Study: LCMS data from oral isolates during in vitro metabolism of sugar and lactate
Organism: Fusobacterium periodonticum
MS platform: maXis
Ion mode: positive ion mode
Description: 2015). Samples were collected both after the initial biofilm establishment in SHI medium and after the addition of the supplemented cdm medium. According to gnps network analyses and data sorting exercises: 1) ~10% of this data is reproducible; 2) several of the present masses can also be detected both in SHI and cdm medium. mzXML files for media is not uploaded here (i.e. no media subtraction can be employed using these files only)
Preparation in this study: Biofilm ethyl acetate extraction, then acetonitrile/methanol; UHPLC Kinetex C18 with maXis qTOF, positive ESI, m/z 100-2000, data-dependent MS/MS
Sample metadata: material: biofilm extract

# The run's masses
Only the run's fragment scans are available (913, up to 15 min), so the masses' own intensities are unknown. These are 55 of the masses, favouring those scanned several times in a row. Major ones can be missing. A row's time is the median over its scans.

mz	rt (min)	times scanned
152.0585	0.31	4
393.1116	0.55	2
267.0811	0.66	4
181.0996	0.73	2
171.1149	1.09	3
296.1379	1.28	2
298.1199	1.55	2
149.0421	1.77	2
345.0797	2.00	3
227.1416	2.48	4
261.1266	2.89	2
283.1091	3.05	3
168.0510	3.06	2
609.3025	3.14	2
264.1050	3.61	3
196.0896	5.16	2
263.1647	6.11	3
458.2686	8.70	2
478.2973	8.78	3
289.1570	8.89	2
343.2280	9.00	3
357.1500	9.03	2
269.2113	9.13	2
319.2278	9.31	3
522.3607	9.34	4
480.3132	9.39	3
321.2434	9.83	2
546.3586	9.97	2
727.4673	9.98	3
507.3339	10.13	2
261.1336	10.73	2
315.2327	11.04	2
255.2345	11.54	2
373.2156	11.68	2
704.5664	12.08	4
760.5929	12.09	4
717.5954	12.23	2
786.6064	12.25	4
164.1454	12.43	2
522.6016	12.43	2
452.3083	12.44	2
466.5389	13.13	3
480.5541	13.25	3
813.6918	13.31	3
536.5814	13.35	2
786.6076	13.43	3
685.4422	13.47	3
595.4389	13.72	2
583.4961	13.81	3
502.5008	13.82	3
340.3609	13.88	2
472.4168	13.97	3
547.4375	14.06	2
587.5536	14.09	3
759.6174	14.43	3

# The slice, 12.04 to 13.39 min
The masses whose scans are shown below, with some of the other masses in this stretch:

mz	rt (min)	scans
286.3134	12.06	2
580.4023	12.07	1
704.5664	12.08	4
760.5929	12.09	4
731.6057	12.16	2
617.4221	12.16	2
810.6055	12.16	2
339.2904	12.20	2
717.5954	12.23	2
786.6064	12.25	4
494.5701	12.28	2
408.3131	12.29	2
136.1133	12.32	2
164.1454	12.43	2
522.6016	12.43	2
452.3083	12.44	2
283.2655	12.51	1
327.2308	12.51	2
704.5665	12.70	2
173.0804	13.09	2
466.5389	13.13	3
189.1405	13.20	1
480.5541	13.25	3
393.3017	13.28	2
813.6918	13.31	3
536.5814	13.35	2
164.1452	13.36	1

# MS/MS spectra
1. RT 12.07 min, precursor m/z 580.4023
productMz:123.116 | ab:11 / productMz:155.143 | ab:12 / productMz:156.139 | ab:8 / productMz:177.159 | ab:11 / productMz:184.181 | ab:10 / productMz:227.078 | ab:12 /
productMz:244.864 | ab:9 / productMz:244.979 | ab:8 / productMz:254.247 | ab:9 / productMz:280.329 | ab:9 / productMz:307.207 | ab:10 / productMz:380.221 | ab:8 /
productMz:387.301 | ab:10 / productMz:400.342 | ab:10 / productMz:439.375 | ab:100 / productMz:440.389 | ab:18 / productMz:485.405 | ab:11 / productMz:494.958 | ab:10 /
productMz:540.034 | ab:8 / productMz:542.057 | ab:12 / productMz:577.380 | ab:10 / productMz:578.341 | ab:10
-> phosphatidylethanolamine; PE 24:0; C29H58NO8P; [M+H]+.
Peaks:
- m/z 439.375 C27H51O4+
- m/z 400.342 C23H46NO4+
- m/z 387.301 C22H44O3P+
- m/z 380.221 C17H35NO6P+
- m/z 254.247 C16H32NO+
- m/z 156.139 C9H18NO+
- m/z 155.143 C10H19O+
- m/z 123.116 C9H15+

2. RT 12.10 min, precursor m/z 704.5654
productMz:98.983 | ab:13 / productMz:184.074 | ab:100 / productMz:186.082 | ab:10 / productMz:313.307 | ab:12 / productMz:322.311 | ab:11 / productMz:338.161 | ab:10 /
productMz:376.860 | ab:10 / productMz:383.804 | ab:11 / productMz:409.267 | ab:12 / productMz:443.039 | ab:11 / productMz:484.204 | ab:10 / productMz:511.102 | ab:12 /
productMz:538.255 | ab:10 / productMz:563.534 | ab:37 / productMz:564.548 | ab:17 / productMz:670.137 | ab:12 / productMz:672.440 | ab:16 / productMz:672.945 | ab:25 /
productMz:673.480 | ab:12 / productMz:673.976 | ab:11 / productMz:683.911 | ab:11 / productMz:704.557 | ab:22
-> Lipid: PC O-31:1 (C39H78NO7P, [M+H]+).
Peaks:
- m/z 704.557 C39H79NO7P+ precursor
- m/z 409.267 C20H42O6P+
- m/z 322.311 C21H40NO+
- m/z 313.307 C20H41O2+
- m/z 98.983 H4O4P+

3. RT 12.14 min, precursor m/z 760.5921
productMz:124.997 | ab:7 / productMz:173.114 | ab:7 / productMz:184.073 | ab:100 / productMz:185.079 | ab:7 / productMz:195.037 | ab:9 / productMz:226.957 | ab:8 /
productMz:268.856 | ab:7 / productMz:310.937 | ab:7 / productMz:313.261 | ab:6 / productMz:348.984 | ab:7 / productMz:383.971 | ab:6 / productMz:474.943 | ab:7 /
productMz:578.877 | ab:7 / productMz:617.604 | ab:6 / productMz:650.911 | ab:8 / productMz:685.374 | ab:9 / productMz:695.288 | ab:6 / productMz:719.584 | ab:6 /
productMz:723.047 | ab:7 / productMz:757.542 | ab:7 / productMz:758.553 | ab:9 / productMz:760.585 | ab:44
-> PC 34:1, C42H82NO8P, [M+H]+; phosphatidylcholine by its class-specific fragments.

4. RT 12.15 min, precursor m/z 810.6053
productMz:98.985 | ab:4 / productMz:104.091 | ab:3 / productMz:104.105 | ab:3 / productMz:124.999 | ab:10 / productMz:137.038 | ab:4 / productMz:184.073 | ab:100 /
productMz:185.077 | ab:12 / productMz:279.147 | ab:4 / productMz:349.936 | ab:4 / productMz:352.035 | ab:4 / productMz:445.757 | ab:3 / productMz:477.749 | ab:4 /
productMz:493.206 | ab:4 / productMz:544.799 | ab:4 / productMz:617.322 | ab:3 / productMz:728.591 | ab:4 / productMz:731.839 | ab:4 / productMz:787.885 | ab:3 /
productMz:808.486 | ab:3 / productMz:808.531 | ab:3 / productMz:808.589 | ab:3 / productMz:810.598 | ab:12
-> Level 3: PC 38:4 | C46H84NO8P | [M+H]+.
Peaks:
- m/z 810.598 C46H85NO8P+ precursor
- m/z 728.591 C42H83NO6P+ (loss of C4H2O2)
- m/z 184.073 C5H15NO4P+
- m/z 124.999 C2H6O4P+

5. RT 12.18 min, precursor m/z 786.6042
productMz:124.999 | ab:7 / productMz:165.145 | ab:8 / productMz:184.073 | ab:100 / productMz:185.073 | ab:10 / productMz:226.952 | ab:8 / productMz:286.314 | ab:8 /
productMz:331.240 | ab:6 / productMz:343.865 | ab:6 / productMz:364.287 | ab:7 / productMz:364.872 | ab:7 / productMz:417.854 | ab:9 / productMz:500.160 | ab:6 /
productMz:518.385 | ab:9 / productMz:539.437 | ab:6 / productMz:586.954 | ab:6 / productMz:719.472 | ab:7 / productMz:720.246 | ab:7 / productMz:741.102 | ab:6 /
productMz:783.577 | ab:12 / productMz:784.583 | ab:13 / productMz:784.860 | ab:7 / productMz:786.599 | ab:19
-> Level 3: PC 36:2 | C44H84NO8P | [M+H]+.
Peaks:
- m/z 786.599 C44H85NO8P+ precursor
- m/z 539.437 C29H64O6P+
- m/z 364.287 C22H38NO3+
- m/z 184.073 C5H15NO4P+
- m/z 124.999 C2H6O4P+

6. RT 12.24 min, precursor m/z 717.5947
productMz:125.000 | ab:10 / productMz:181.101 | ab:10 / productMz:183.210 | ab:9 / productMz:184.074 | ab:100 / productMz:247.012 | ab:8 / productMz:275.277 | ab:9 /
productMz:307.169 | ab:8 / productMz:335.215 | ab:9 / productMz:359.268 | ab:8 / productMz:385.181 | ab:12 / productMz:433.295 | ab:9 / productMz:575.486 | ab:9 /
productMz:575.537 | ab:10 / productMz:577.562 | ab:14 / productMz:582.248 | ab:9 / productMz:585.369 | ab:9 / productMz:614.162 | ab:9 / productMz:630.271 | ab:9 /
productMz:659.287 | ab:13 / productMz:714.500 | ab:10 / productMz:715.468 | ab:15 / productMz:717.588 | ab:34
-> [M+H]+ of SM 35:1;O2, C40H81N2O6P (rule-based lipid annotation).
Peaks:
- m/z 717.588 C40H82N2O6P+ precursor
- m/z 575.486 C32H68N2O4P+
- m/z 183.210 C13H27+
- m/z 181.101 C14H13+

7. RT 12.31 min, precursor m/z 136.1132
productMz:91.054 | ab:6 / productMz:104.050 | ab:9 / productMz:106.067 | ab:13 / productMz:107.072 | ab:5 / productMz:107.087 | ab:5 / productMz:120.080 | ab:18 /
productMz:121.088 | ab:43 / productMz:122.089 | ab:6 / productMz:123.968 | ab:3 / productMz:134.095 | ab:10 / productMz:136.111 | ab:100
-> Composition C9H14N+; not identified further.
Peaks:
- m/z 136.111 C9H14N+ precursor
- m/z 120.080 C8H10N+ (loss of CH4)
- m/z 107.087 C8H11+ (loss of CH3N)
- m/z 106.067 C7H8N+ (loss of C2H6)
- m/z 91.054 C7H7+ (loss of C2H7N)

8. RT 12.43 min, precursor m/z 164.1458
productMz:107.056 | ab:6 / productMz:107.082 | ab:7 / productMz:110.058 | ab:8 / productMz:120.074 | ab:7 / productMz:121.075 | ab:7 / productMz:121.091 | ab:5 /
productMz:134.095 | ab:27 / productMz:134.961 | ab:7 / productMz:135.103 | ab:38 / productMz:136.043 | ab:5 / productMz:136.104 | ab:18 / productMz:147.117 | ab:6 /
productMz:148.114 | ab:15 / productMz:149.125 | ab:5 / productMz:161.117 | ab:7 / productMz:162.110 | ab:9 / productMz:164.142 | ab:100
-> Composition C11H18N+; not identified further. A better scan would help confirm this.

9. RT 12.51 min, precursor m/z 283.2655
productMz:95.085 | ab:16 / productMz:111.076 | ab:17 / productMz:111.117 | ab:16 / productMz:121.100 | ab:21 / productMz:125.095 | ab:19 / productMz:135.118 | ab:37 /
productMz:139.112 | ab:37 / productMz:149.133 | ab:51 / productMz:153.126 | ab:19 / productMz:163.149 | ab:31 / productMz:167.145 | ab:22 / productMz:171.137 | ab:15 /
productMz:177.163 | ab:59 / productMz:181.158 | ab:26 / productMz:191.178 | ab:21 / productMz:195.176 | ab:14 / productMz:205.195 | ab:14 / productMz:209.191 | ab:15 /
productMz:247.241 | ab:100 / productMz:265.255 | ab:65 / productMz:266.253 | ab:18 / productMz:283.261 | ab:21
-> Composition C18H35O2+; not identified further.
Peaks:
- m/z 283.261 C18H35O2+ precursor
- m/z 247.241 C18H31+ (loss of 2 H2O)
- m/z 209.191 C14H25O+ (loss of C4H10O)
- m/z 205.195 C15H25+
- m/z 195.176 C13H23O+ (loss of C5H12O)
- m/z 181.158 C12H21O+
- m/z 171.137 C10H19O2+
- m/z 153.126 C10H17O+
- m/z 149.133 C11H17+
- m/z 139.112 C9H15O+
- m/z 135.118 C10H15+
- m/z 125.095 C8H13O+
- m/z 121.100 C9H13+
- m/z 111.117 C8H15+
- m/z 95.085 C7H11+

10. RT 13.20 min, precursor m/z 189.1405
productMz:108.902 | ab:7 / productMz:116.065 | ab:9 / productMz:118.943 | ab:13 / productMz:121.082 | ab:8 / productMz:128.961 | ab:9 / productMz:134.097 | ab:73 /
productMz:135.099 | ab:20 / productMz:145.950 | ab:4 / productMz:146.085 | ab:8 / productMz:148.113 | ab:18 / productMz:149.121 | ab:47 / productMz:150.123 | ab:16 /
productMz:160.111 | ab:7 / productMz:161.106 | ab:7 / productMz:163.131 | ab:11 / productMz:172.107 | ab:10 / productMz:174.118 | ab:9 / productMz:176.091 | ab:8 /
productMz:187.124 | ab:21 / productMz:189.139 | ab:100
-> Composition C12H17N2+; not identified further.
Peaks:
- m/z 189.139 C12H17N2+ precursor
- m/z 161.106 C10H13N2+ (loss of C2H4)
- m/z 160.111 C11H14N+ (loss of CH3N)
- m/z 148.113 C10H14N+ (loss of C2H3N)
- m/z 134.097 C9H12N+ (loss of C3H5N)

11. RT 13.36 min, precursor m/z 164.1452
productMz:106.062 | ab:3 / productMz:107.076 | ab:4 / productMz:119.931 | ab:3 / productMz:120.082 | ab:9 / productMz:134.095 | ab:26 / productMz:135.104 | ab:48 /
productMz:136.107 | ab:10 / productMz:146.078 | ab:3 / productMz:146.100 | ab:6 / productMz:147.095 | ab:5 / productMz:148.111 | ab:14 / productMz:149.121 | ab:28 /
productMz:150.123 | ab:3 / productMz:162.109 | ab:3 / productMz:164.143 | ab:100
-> Ion C11H18N+, likely [M+H]+ of C11H17N; structure open. Likely class: Pyridines and derivatives.
Peaks:
- m/z 164.143 C11H18N+ precursor
- m/z 148.111 C10H14N+ (loss of CH4)
- m/z 134.095 C9H12N+ (loss of C2H6)
- m/z 120.082 C8H10N+ (loss of C3H8)

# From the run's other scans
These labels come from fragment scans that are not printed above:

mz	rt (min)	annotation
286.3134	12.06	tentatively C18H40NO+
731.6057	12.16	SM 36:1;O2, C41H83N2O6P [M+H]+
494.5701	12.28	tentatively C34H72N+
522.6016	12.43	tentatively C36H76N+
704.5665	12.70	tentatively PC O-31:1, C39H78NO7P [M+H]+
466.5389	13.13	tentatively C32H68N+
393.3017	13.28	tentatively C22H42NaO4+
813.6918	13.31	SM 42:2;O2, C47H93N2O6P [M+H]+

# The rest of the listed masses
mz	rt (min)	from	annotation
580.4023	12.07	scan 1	PE 24:0, C29H58NO8P [M+H]+
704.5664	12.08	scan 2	PC O-31:1, C39H78NO7P [M+H]+
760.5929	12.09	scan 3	PC 34:1, C42H82NO8P [M+H]+
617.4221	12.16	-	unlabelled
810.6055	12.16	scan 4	PC 38:4, C46H84NO8P [M+H]+
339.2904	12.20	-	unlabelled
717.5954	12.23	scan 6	SM 35:1;O2, C40H81N2O6P [M+H]+
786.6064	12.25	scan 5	PC 36:2, C44H84NO8P [M+H]+
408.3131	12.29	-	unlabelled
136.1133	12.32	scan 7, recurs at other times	C9H14N+ (perhaps background, or a peak's tail)
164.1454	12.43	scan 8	probably C11H18N+
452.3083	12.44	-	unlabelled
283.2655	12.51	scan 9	C18H35O2+
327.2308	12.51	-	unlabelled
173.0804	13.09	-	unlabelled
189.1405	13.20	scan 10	C12H17N2+
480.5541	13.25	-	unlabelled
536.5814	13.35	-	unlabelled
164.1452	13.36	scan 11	probably C11H17N [M+H]+